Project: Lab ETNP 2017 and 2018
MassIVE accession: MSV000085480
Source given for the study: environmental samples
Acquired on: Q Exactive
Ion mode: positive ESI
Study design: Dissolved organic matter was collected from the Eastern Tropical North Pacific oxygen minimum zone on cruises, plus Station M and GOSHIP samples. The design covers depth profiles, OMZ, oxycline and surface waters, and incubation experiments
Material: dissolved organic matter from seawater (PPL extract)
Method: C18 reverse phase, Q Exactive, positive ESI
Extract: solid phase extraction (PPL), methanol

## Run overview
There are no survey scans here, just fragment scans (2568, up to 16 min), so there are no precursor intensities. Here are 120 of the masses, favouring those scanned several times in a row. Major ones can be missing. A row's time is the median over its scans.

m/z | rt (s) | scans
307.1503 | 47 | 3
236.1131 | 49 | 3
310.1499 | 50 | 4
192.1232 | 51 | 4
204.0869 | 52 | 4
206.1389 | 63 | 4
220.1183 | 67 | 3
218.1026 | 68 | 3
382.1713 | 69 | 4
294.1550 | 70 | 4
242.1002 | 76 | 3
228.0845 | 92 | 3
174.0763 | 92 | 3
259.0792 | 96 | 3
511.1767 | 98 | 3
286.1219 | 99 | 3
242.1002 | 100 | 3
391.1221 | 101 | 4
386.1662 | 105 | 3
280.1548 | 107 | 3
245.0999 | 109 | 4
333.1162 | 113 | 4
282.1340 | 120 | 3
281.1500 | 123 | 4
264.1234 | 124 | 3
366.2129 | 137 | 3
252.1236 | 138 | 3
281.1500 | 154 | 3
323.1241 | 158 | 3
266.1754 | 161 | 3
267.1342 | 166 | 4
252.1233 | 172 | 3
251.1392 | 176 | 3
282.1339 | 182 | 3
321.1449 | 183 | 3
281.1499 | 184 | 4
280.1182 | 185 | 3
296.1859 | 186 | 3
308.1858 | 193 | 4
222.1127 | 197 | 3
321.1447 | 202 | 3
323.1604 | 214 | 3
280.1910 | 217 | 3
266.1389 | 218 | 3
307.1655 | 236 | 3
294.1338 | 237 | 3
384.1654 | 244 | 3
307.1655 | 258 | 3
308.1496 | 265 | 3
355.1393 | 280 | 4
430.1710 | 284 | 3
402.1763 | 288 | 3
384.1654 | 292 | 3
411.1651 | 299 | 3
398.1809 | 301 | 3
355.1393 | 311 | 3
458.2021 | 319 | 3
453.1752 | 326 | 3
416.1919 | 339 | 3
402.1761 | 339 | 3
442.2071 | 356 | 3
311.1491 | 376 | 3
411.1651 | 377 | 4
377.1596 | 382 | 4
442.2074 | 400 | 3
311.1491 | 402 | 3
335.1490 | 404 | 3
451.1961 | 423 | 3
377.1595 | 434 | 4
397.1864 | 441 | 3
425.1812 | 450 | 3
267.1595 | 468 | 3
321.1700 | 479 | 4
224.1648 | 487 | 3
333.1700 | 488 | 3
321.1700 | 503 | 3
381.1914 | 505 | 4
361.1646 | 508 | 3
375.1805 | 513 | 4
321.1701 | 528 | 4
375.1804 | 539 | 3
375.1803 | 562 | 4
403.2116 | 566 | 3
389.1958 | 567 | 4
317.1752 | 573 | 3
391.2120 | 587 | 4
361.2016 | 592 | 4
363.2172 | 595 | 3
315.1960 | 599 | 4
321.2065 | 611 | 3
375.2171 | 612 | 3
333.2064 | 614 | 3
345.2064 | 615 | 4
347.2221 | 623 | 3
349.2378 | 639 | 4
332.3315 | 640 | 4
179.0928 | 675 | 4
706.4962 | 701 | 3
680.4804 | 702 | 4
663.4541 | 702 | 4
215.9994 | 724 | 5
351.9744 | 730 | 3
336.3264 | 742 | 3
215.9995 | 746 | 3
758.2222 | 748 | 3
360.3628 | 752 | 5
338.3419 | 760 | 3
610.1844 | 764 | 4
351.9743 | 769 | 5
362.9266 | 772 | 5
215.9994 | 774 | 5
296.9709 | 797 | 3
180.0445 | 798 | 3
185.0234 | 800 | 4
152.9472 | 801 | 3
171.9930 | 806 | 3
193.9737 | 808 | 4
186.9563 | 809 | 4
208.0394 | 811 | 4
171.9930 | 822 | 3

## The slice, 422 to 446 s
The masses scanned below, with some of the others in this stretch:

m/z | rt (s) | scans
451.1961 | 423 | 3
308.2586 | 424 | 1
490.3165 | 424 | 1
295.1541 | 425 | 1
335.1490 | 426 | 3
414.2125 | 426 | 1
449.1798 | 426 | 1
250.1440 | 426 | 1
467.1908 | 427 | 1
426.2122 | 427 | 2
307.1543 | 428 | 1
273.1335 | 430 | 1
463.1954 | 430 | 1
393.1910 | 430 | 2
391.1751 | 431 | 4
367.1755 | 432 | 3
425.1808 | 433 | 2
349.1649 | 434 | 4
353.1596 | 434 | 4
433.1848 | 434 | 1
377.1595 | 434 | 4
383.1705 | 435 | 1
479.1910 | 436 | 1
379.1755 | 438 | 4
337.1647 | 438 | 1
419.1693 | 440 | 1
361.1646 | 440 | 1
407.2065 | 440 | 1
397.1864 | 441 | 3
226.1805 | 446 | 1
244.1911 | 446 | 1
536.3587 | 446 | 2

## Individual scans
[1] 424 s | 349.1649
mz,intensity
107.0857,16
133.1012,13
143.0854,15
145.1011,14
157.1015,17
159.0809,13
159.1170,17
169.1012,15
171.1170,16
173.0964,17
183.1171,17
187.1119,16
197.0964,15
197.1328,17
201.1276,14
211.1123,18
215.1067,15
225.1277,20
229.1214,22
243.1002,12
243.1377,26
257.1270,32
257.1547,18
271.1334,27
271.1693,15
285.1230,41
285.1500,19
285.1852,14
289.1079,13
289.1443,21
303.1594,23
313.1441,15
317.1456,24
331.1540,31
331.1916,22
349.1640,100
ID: Likely formula C19H24O6 ([M+H]+, ion C19H25O6+). Estimated probability 0.77.
Annotated peaks:
- 107.0857 C8H11+
- 133.1012 C10H13+
- 143.0854 C11H11+
- 145.1011 C11H13+
- 157.1015 C12H13+
- 159.0809 C11H11O+
- 159.1170 C12H15+
- 169.1012 C13H13+
- 171.1170 C13H15+
- 173.0964 C12H13O+
- 183.1171 C14H15+
- 187.1119 C13H15O+
- 197.0964 C14H13O+
- 197.1328 C15H17+
- 201.1276 C14H17O+
- 211.1123 C15H15O+
- 215.1067 C14H15O2+
- 225.1277 C16H17O+
- 243.1377 C16H19O2+
- 257.1547 C17H21O2+ (C2H4O4 lost)
- 271.1334 C17H19O3+ (C2H6O3 lost)
- 271.1693 C18H23O2+ (CH2O4 lost)
- 285.1500 C18H21O3+ (CH2O2 + H2O lost)
- 289.1079 C16H17O5+ (C3H8O lost)
- 289.1443 C17H21O4+ (C2H4O2 lost)
- 303.1594 C18H23O4+ (CH2O2 lost)
- 313.1441 C19H21O4+ (2 H2O lost)
- 331.1540 C19H23O5+ (H2O lost)
- 349.1640 precursor

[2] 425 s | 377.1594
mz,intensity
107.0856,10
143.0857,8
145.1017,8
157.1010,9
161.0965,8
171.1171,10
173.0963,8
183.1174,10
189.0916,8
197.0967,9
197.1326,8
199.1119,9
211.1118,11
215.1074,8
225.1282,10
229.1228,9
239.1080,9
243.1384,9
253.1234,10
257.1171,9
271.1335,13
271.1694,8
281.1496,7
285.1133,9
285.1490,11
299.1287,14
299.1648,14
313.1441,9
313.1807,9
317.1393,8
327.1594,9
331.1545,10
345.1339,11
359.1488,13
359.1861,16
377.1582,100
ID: Composition C20H25O7+; not identified further. Estimated probability 1.00.
Annotated peaks:
- 107.0856 C8H11+
- 143.0857 C11H11+
- 145.1017 C11H13+
- 157.1010 C12H13+
- 161.0965 C11H13O+
- 171.1171 C13H15+
- 173.0963 C12H13O+
- 183.1174 C14H15+
- 189.0916 C12H13O2+
- 197.0967 C14H13O+
- 197.1326 C15H17+
- 199.1119 C14H15O+
- 211.1118 C15H15O+
- 215.1074 C14H15O2+
- 225.1282 C16H17O+
- 229.1228 C15H17O2+
- 239.1080 C16H15O2+
- 243.1384 C16H19O2+
- 253.1234 C17H17O2+
- 257.1171 C16H17O3+
- 271.1335 C17H19O3+
- 271.1694 C18H23O2+
- 285.1133 C17H17O4+ (C3H8O3 lost)
- 285.1490 C18H21O3+ (C2H4O4 lost)
- 299.1287 C18H19O4+ (C2H6O3 lost)
- 299.1648 C19H23O3+ (CH2O4 lost)
- 313.1441 C19H21O4+ (CH2O2 + H2O lost)
- 317.1393 C18H21O5+ (C2H4O2 lost)
- 331.1545 C19H23O5+ (CH2O2 lost)
- 345.1339 C19H21O6+ (CH4O lost)
- 359.1488 C20H23O6+ (H2O lost)
- 377.1582 precursor

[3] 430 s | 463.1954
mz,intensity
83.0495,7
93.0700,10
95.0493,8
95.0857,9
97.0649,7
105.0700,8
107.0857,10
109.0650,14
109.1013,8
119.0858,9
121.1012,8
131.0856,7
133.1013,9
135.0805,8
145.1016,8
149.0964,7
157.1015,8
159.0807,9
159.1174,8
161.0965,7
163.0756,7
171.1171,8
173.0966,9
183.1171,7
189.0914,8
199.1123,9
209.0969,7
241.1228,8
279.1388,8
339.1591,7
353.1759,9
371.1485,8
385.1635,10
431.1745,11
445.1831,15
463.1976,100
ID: Composition C24H31O9+; not identified further. This scan alone may not settle the call. Estimated probability 0.90.
Annotated peaks:
- 83.0495 C5H7O+
- 93.0700 C7H9+
- 95.0493 C6H7O+
- 95.0857 C7H11+
- 97.0649 C6H9O+
- 105.0700 C8H9+
- 107.0857 C8H11+
- 109.0650 C7H9O+
- 109.1013 C8H13+
- 119.0858 C9H11+
- 121.1012 C9H13+
- 131.0856 C10H11+
- 133.1013 C10H13+
- 135.0805 C9H11O+
- 145.1016 C11H13+
- 149.0964 C10H13O+
- 157.1015 C12H13+
- 159.0807 C11H11O+
- 159.1174 C12H15+
- 161.0965 C11H13O+
- 163.0756 C10H11O2+
- 171.1171 C13H15+
- 173.0966 C12H13O+
- 183.1171 C14H15+
- 189.0914 C12H13O2+
- 199.1123 C14H15O+
- 209.0969 C15H13O+
- 241.1228 C16H17O2+
- 279.1388 C19H19O2+
- 339.1591 C21H23O4+
- 353.1759 C22H25O4+
- 371.1485 C21H23O6+ (C3H8O3 lost)
- 463.1976 precursor

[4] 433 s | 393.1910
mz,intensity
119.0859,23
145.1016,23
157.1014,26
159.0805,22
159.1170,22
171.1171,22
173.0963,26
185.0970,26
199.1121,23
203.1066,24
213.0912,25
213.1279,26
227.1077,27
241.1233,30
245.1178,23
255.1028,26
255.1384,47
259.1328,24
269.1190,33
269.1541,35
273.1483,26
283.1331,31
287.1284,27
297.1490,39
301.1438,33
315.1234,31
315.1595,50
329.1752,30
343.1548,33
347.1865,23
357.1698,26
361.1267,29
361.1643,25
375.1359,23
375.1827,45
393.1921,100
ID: Likely formula C21H28O7 ([M+H]+, ion C21H29O7+). Estimated probability 0.89.
Annotated peaks:
- 119.0859 C9H11+
- 145.1016 C11H13+
- 157.1014 C12H13+
- 159.0805 C11H11O+
- 159.1170 C12H15+
- 171.1171 C13H15+
- 173.0963 C12H13O+
- 185.0970 C13H13O+
- 199.1121 C14H15O+
- 203.1066 C13H15O2+
- 213.0912 C14H13O2+
- 213.1279 C15H17O+
- 227.1077 C15H15O2+
- 241.1233 C16H17O2+
- 245.1178 C15H17O3+
- 255.1384 C17H19O2+
- 259.1328 C16H19O3+
- 269.1541 C18H21O2+
- 273.1483 C17H21O3+
- 283.1331 C18H19O3+
- 287.1284 C17H19O4+
- 297.1490 C19H21O3+
- 301.1438 C18H21O4+ (C3H8O3 lost)
- 315.1234 C18H19O5+
- 315.1595 C19H23O4+ (C2H6O3 lost)
- 329.1752 C20H25O4+ (CH2O2 + H2O lost)
- 343.1548 C20H23O5+
- 347.1865 C20H27O5+ (CH2O2 lost)
- 357.1698 C21H25O5+ (2 H2O lost)
- 361.1643 C20H25O6+ (CH4O lost)
- 393.1921 precursor

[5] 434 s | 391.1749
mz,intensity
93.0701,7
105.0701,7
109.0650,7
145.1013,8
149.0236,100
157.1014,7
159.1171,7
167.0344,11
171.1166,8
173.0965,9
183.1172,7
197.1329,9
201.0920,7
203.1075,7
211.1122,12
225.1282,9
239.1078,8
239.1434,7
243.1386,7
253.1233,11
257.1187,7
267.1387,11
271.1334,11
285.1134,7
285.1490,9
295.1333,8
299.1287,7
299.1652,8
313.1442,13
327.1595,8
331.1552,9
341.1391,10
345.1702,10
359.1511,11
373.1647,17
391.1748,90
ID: Composition C21H27O7+; not identified further. Estimated probability 1.00.
Annotated peaks:
- 93.0701 C7H9+
- 105.0701 C8H9+
- 109.0650 C7H9O+
- 145.1013 C11H13+
- 149.0236 C8H5O3+
- 157.1014 C12H13+
- 159.1171 C12H15+
- 167.0344 C8H7O4+
- 171.1166 C13H15+
- 173.0965 C12H13O+
- 183.1172 C14H15+
- 197.1329 C15H17+
- 201.0920 C13H13O2+
- 203.1075 C13H15O2+
- 211.1122 C15H15O+
- 225.1282 C16H17O+
- 239.1078 C16H15O2+
- 239.1434 C17H19O+
- 243.1386 C16H19O2+
- 253.1233 C17H17O2+
- 257.1187 C16H17O3+
- 267.1387 C18H19O2+
- 271.1334 C17H19O3+
- 285.1134 C17H17O4+
- 285.1490 C18H21O3+
- 295.1333 C19H19O3+
- 299.1287 C18H19O4+ (C3H8O3 lost)
- 299.1652 C19H23O3+ (C2H4O4 lost)
- 313.1442 C19H21O4+ (C2H6O3 lost)
- 327.1595 C20H23O4+ (CH2O2 + H2O lost)
- 331.1552 C19H23O5+ (C2H4O2 lost)
- 341.1391 C20H21O5+
- 345.1702 C20H25O5+ (CH2O2 lost)
- 373.1647 C21H25O6+ (H2O lost)
- 391.1748 precursor

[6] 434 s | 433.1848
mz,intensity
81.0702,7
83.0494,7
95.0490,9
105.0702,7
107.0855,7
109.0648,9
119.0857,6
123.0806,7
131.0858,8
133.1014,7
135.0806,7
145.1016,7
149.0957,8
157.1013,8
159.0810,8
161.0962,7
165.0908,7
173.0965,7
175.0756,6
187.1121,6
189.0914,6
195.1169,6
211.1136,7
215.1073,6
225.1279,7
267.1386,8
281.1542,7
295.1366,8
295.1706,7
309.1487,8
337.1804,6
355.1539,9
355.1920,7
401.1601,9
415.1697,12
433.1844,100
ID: Likely formula C23H28O8 ([M+H]+, ion C23H29O8+). This scan alone may not settle the call. Estimated probability 0.76.
Annotated peaks:
- 81.0702 C6H9+
- 83.0494 C5H7O+
- 95.0490 C6H7O+
- 105.0702 C8H9+
- 107.0855 C8H11+
- 109.0648 C7H9O+
- 119.0857 C9H11+
- 123.0806 C8H11O+
- 131.0858 C10H11+
- 133.1014 C10H13+
- 135.0806 C9H11O+
- 145.1016 C11H13+
- 149.0957 C10H13O+
- 157.1013 C12H13+
- 159.0810 C11H11O+
- 161.0962 C11H13O+
- 165.0908 C10H13O2+
- 173.0965 C12H13O+
- 175.0756 C11H11O2+
- 187.1121 C13H15O+
- 189.0914 C12H13O2+
- 195.1169 C15H15+
- 215.1073 C14H15O2+
- 225.1279 C16H17O+
- 267.1386 C18H19O2+
- 281.1542 C19H21O2+
- 295.1706 C20H23O2+
- 309.1487 C20H21O3+
- 337.1804 C22H25O3+ (CH4O5 lost)
- 355.1539 C21H23O5+ (C2H6O3 lost)
- 355.1920 C22H27O4+ (CH2O4 lost)
- 401.1601 C22H25O7+ (CH4O lost)
- 433.1844 precursor

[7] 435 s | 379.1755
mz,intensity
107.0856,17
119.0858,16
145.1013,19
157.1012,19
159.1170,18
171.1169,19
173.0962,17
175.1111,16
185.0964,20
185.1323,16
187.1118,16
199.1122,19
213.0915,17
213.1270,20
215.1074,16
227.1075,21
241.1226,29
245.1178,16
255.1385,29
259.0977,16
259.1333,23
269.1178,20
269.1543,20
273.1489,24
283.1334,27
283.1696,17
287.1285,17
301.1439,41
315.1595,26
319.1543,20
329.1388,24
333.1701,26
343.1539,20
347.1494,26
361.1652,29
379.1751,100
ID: Likely formula C20H26O7 ([M+H]+, ion C20H27O7+). Estimated probability 0.90.
Annotated peaks:
- 107.0856 C8H11+
- 119.0858 C9H11+
- 145.1013 C11H13+
- 157.1012 C12H13+
- 159.1170 C12H15+
- 171.1169 C13H15+
- 173.0962 C12H13O+
- 175.1111 C12H15O+
- 185.0964 C13H13O+
- 185.1323 C14H17+
- 187.1118 C13H15O+
- 199.1122 C14H15O+
- 213.0915 C14H13O2+
- 213.1270 C15H17O+
- 215.1074 C14H15O2+
- 227.1075 C15H15O2+
- 241.1226 C16H17O2+
- 245.1178 C15H17O3+
- 255.1385 C17H19O2+
- 259.0977 C15H15O4+
- 259.1333 C16H19O3+
- 269.1178 C17H17O3+
- 269.1543 C18H21O2+
- 273.1489 C17H21O3+
- 283.1334 C18H19O3+
- 283.1696 C19H23O2+ (CH4O5 lost)
- 287.1285 C17H19O4+ (C3H8O3 lost)
- 301.1439 C18H21O4+ (C2H6O3 lost)
- 315.1595 C19H23O4+ (CH2O2 + H2O lost)
- 319.1543 C18H23O5+ (C2H4O2 lost)
- 329.1388 C19H21O5+
- 333.1701 C19H25O5+ (CH2O2 lost)
- 343.1539 C20H23O5+ (2 H2O lost)
- 347.1494 C19H23O6+ (CH4O lost)
- 361.1652 C20H25O6+ (H2O lost)
- 379.1751 precursor

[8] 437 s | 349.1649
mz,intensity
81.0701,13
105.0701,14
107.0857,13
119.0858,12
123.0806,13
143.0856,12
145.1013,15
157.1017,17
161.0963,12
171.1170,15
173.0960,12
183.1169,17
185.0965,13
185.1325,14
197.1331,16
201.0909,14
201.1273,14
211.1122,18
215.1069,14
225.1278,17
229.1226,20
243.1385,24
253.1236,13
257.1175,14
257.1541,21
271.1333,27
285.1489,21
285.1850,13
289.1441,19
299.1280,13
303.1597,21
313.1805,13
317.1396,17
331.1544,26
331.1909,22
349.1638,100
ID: Composition C19H25O6+; not identified further. Estimated probability 1.00.
Annotated peaks:
- 81.0701 C6H9+
- 105.0701 C8H9+
- 107.0857 C8H11+
- 119.0858 C9H11+
- 123.0806 C8H11O+
- 143.0856 C11H11+
- 145.1013 C11H13+
- 157.1017 C12H13+
- 161.0963 C11H13O+
- 171.1170 C13H15+
- 173.0960 C12H13O+
- 183.1169 C14H15+
- 185.0965 C13H13O+
- 185.1325 C14H17+
- 197.1331 C15H17+
- 201.0909 C13H13O2+
- 201.1273 C14H17O+
- 211.1122 C15H15O+
- 215.1069 C14H15O2+
- 225.1278 C16H17O+
- 229.1226 C15H17O2+
- 243.1385 C16H19O2+
- 253.1236 C17H17O2+
- 257.1175 C16H17O3+ (C3H8O3 lost)
- 257.1541 C17H21O2+ (C2H4O4 lost)
- 271.1333 C17H19O3+ (C2H6O3 lost)
- 285.1489 C18H21O3+ (CH2O2 + H2O lost)
- 289.1441 C17H21O4+ (C2H4O2 lost)
- 299.1280 C18H19O4+
- 303.1597 C18H23O4+ (CH2O2 lost)
- 317.1396 C18H21O5+ (CH4O lost)
- 331.1544 C19H23O5+ (H2O lost)
- 349.1638 precursor

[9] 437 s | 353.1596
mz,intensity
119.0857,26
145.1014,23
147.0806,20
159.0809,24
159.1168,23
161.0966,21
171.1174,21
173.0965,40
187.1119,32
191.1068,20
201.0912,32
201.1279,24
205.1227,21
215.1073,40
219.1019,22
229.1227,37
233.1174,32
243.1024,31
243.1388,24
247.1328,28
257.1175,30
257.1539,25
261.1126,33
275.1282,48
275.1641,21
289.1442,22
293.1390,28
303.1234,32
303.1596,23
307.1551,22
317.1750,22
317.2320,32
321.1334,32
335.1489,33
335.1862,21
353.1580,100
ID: Likely formula C18H24O7 ([M+H]+, ion C18H25O7+). Estimated probability 0.87.
Annotated peaks:
- 119.0857 C9H11+
- 145.1014 C11H13+
- 147.0806 C10H11O+
- 159.0809 C11H11O+
- 159.1168 C12H15+
- 161.0966 C11H13O+
- 171.1174 C13H15+
- 173.0965 C12H13O+
- 187.1119 C13H15O+
- 191.1068 C12H15O2+
- 201.0912 C13H13O2+
- 201.1279 C14H17O+
- 205.1227 C13H17O2+
- 215.1073 C14H15O2+
- 219.1019 C13H15O3+
- 229.1227 C15H17O2+
- 233.1174 C14H17O3+
- 243.1024 C15H15O3+
- 243.1388 C16H19O2+
- 247.1328 C15H19O3+
- 257.1175 C16H17O3+
- 257.1539 C17H21O2+ (CH4O5 lost)
- 261.1126 C15H17O4+ (C3H8O3 lost)
- 275.1282 C16H19O4+ (C2H6O3 lost)
- 275.1641 C17H23O3+ (CH2O4 lost)
- 289.1442 C17H21O4+ (CH2O2 + H2O lost)
- 293.1390 C16H21O5+ (C2H4O2 lost)
- 303.1234 C17H19O5+
- 307.1551 C17H23O5+ (CH2O2 lost)
- 321.1334 C17H21O6+ (CH4O lost)
- 335.1489 C18H23O6+ (H2O lost)
- 353.1580 precursor

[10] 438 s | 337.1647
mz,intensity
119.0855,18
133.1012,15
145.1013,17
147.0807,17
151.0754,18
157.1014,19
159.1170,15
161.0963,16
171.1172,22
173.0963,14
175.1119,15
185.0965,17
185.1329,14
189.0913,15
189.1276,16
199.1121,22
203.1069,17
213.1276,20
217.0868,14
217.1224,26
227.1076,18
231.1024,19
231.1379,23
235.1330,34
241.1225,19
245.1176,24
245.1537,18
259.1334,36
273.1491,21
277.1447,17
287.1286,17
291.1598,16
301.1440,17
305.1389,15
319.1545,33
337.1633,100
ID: Composition C18H25O6+; not identified further. Estimated probability 1.00.
Annotated peaks:
- 119.0855 C9H11+
- 133.1012 C10H13+
- 145.1013 C11H13+
- 147.0807 C10H11O+
- 151.0754 C9H11O2+
- 157.1014 C12H13+
- 159.1170 C12H15+
- 161.0963 C11H13O+
- 171.1172 C13H15+
- 173.0963 C12H13O+
- 175.1119 C12H15O+
- 185.0965 C13H13O+
- 185.1329 C14H17+
- 189.0913 C12H13O2+
- 189.1276 C13H17O+
- 199.1121 C14H15O+
- 203.1069 C13H15O2+
- 213.1276 C15H17O+
- 217.0868 C13H13O3+
- 217.1224 C14H17O2+
- 227.1076 C15H15O2+
- 231.1024 C14H15O3+
- 231.1379 C15H19O2+
- 235.1330 C14H19O3+
- 241.1225 C16H17O2+
- 245.1176 C15H17O3+ (C3H8O3 lost)
- 245.1537 C16H21O2+ (C2H4O4 lost)
- 259.1334 C16H19O3+ (C2H6O3 lost)
- 273.1491 C17H21O3+ (CH2O2 + H2O lost)
- 277.1447 C16H21O4+ (C2H4O2 lost)
- 287.1286 C17H19O4+
- 291.1598 C17H23O4+ (CH2O2 lost)
- 301.1440 C18H21O4+ (2 H2O lost)
- 305.1389 C17H21O5+ (CH4O lost)
- 319.1545 C18H23O5+ (H2O lost)
- 337.1633 precursor

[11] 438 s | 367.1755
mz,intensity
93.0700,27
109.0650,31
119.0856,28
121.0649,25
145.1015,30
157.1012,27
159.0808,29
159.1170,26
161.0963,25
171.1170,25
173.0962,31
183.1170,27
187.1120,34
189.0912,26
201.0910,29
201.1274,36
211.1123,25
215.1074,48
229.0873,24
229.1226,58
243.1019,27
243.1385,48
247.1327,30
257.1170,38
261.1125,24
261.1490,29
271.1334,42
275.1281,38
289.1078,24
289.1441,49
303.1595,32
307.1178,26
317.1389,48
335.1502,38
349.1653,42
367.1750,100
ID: Likely formula C19H26O7 ([M+H]+, ion C19H27O7+). Estimated probability 0.94.
Annotated peaks:
- 93.0700 C7H9+
- 109.0650 C7H9O+
- 119.0856 C9H11+
- 121.0649 C8H9O+
- 145.1015 C11H13+
- 157.1012 C12H13+
- 159.0808 C11H11O+
- 159.1170 C12H15+
- 161.0963 C11H13O+
- 171.1170 C13H15+
- 173.0962 C12H13O+
- 183.1170 C14H15+
- 187.1120 C13H15O+
- 189.0912 C12H13O2+
- 201.0910 C13H13O2+
- 201.1274 C14H17O+
- 215.1074 C14H15O2+
- 229.1226 C15H17O2+
- 243.1385 C16H19O2+
- 247.1327 C15H19O3+
- 257.1170 C16H17O3+
- 261.1125 C15H17O4+
- 261.1490 C16H21O3+
- 271.1334 C17H19O3+
- 275.1281 C16H19O4+ (C3H8O3 lost)
- 289.1078 C16H17O5+
- 289.1441 C17H21O4+ (C2H6O3 lost)
- 303.1595 C18H23O4+ (CH2O2 + H2O lost)
- 307.1178 C16H19O6+ (C3H8O lost)
- 317.1389 C18H21O5+
- 335.1502 C18H23O6+ (CH4O lost)
- 349.1653 C19H25O6+ (H2O lost)
- 367.1750 precursor

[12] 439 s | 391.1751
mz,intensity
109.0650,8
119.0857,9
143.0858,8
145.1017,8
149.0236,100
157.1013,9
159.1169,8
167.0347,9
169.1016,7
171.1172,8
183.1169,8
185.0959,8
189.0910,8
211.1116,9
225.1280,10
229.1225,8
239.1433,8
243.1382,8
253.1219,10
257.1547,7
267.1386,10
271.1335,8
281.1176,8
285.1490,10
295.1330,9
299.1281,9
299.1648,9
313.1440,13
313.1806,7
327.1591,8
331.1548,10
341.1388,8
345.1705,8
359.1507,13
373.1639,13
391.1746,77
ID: Composition C21H27O7+; not identified further. Estimated probability 1.00.
Annotated peaks:
- 109.0650 C7H9O+
- 119.0857 C9H11+
- 143.0858 C11H11+
- 145.1017 C11H13+
- 149.0236 C8H5O3+
- 157.1013 C12H13+
- 159.1169 C12H15+
- 167.0347 C8H7O4+
- 169.1016 C13H13+
- 171.1172 C13H15+
- 183.1169 C14H15+
- 185.0959 C13H13O+
- 189.0910 C12H13O2+
- 211.1116 C15H15O+
- 225.1280 C16H17O+
- 229.1225 C15H17O2+
- 239.1433 C17H19O+
- 243.1382 C16H19O2+
- 253.1219 C17H17O2+
- 257.1547 C17H21O2+
- 267.1386 C18H19O2+
- 271.1335 C17H19O3+
- 281.1176 C18H17O3+
- 285.1490 C18H21O3+
- 295.1330 C19H19O3+
- 299.1281 C18H19O4+ (C3H8O3 lost)
- 299.1648 C19H23O3+ (C2H4O4 lost)
- 313.1440 C19H21O4+ (C2H6O3 lost)
- 313.1806 C20H25O3+ (CH2O4 lost)
- 327.1591 C20H23O4+ (CH2O2 + H2O lost)
- 331.1548 C19H23O5+ (C2H4O2 lost)
- 341.1388 C20H21O5+
- 345.1705 C20H25O5+ (CH2O2 lost)
- 359.1507 C20H23O6+ (CH4O lost)
- 373.1639 C21H25O6+ (H2O lost)
- 391.1746 precursor

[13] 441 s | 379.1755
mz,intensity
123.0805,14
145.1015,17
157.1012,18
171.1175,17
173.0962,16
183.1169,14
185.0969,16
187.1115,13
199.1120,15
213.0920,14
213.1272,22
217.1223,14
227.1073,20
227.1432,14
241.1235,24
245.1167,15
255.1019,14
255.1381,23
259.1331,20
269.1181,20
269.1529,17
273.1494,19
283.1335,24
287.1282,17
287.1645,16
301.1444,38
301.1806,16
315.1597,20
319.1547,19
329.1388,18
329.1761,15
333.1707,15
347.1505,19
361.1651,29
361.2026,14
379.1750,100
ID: Composition C20H27O7+; not identified further. Estimated probability 1.00.
Annotated peaks:
- 123.0805 C8H11O+
- 145.1015 C11H13+
- 157.1012 C12H13+
- 171.1175 C13H15+
- 173.0962 C12H13O+
- 183.1169 C14H15+
- 185.0969 C13H13O+
- 187.1115 C13H15O+
- 199.1120 C14H15O+
- 213.0920 C14H13O2+
- 213.1272 C15H17O+
- 217.1223 C14H17O2+
- 227.1073 C15H15O2+
- 227.1432 C16H19O+
- 241.1235 C16H17O2+
- 245.1167 C15H17O3+
- 255.1381 C17H19O2+
- 259.1331 C16H19O3+
- 269.1181 C17H17O3+
- 273.1494 C17H21O3+
- 283.1335 C18H19O3+
- 287.1282 C17H19O4+ (C3H8O3 lost)
- 287.1645 C18H23O3+ (C2H4O4 lost)
- 301.1444 C18H21O4+ (C2H6O3 lost)
- 301.1806 C19H25O3+ (CH2O4 lost)
- 315.1597 C19H23O4+ (CH2O2 + H2O lost)
- 319.1547 C18H23O5+ (C2H4O2 lost)
- 329.1388 C19H21O5+
- 333.1707 C19H25O5+ (CH2O2 lost)
- 347.1505 C19H23O6+ (CH4O lost)
- 361.1651 C20H25O6+ (H2O lost)
- 379.1750 precursor

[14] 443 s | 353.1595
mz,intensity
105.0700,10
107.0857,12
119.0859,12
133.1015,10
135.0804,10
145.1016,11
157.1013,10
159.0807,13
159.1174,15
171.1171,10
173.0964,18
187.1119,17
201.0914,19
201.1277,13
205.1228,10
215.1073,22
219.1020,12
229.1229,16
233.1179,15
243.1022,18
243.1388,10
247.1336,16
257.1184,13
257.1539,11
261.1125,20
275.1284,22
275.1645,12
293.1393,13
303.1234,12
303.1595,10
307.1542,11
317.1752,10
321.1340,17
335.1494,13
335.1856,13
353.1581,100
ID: Likely formula C18H24O7 ([M+H]+, ion C18H25O7+). Estimated probability 0.87.
Annotated peaks:
- 105.0700 C8H9+
- 107.0857 C8H11+
- 119.0859 C9H11+
- 133.1015 C10H13+
- 135.0804 C9H11O+
- 145.1016 C11H13+
- 157.1013 C12H13+
- 159.0807 C11H11O+
- 159.1174 C12H15+
- 171.1171 C13H15+
- 173.0964 C12H13O+
- 187.1119 C13H15O+
- 201.0914 C13H13O2+
- 201.1277 C14H17O+
- 205.1228 C13H17O2+
- 215.1073 C14H15O2+
- 219.1020 C13H15O3+
- 229.1229 C15H17O2+
- 233.1179 C14H17O3+
- 243.1022 C15H15O3+
- 243.1388 C16H19O2+
- 247.1336 C15H19O3+
- 257.1184 C16H17O3+
- 257.1539 C17H21O2+ (CH4O5 lost)
- 261.1125 C15H17O4+ (C3H8O3 lost)
- 275.1284 C16H19O4+ (C2H6O3 lost)
- 275.1645 C17H23O3+ (CH2O4 lost)
- 293.1393 C16H21O5+ (C2H4O2 lost)
- 303.1234 C17H19O5+
- 307.1542 C17H23O5+ (CH2O2 lost)
- 321.1340 C17H21O6+ (CH4O lost)
- 335.1494 C18H23O6+ (H2O lost)
- 353.1581 precursor

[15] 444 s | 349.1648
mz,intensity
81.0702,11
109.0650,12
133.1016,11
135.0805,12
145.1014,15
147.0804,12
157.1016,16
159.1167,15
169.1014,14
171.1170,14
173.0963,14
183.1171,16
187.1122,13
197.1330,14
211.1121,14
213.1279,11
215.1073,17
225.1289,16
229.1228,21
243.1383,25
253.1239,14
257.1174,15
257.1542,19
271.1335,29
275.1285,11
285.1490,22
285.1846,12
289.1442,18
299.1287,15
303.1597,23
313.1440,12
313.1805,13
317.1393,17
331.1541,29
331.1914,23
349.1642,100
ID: Composition C19H25O6+; not identified further. Estimated probability 1.00.
Annotated peaks:
- 81.0702 C6H9+
- 109.0650 C7H9O+
- 133.1016 C10H13+
- 135.0805 C9H11O+
- 145.1014 C11H13+
- 147.0804 C10H11O+
- 157.1016 C12H13+
- 159.1167 C12H15+
- 169.1014 C13H13+
- 171.1170 C13H15+
- 173.0963 C12H13O+
- 183.1171 C14H15+
- 187.1122 C13H15O+
- 197.1330 C15H17+
- 211.1121 C15H15O+
- 213.1279 C15H17O+
- 215.1073 C14H15O2+
- 229.1228 C15H17O2+
- 243.1383 C16H19O2+
- 257.1174 C16H17O3+ (C3H8O3 lost)
- 257.1542 C17H21O2+ (C2H4O4 lost)
- 271.1335 C17H19O3+ (C2H6O3 lost)
- 275.1285 C16H19O4+ (C3H6O2 lost)
- 285.1490 C18H21O3+ (CH2O2 + H2O lost)
- 289.1442 C17H21O4+ (C2H4O2 lost)
- 299.1287 C18H19O4+
- 303.1597 C18H23O4+ (CH2O2 lost)
- 313.1440 C19H21O4+ (2 H2O lost)
- 317.1393 C18H21O5+ (CH4O lost)
- 331.1541 C19H23O5+ (H2O lost)
- 349.1642 precursor

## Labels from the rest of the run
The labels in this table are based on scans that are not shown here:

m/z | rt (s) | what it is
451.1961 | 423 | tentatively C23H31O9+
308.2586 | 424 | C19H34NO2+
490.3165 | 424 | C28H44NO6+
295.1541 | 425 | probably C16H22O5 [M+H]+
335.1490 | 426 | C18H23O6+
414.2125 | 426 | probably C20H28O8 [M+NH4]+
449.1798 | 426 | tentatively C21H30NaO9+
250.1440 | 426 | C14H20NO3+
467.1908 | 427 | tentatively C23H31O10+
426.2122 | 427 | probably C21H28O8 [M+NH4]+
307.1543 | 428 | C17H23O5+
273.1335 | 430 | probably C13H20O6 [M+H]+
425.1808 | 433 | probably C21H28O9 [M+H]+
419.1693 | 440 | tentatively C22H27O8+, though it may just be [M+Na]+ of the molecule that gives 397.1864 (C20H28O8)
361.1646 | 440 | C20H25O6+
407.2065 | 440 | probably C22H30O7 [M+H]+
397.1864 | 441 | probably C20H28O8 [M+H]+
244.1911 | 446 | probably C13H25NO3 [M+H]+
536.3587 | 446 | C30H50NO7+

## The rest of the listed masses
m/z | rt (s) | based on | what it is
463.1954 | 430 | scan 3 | probably C24H31O9+
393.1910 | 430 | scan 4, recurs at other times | probably C21H28O7 [M+H]+ (perhaps background, or a peak's tail)
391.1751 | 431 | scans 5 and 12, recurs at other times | C21H27O7+ (perhaps background, or a peak's tail)
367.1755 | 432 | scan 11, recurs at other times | probably C19H26O7 [M+H]+ (perhaps background, or a peak's tail)
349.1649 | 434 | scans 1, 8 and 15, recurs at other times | probably C19H24O6 [M+H]+ (perhaps background, or a peak's tail)
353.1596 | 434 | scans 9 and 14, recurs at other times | probably C18H24O7 [M+H]+ (perhaps background, or a peak's tail)
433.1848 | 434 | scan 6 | probably C23H28O8 [M+H]+
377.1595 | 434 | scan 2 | C20H25O7+
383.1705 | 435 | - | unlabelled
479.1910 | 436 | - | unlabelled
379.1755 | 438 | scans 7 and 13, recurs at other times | probably C20H26O7 [M+H]+ (perhaps background, or a peak's tail)
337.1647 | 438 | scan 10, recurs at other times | C18H25O6+ (perhaps background, or a peak's tail)
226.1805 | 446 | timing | probably [M+H-H2O]+ of the molecule that gives 244.1911 (C13H25NO3)

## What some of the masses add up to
- At 446 s, 2 masses probably come from one molecule, C13H25NO3: 244.1911 [M+H]+ and 226.1805 [M+H-H2O]+.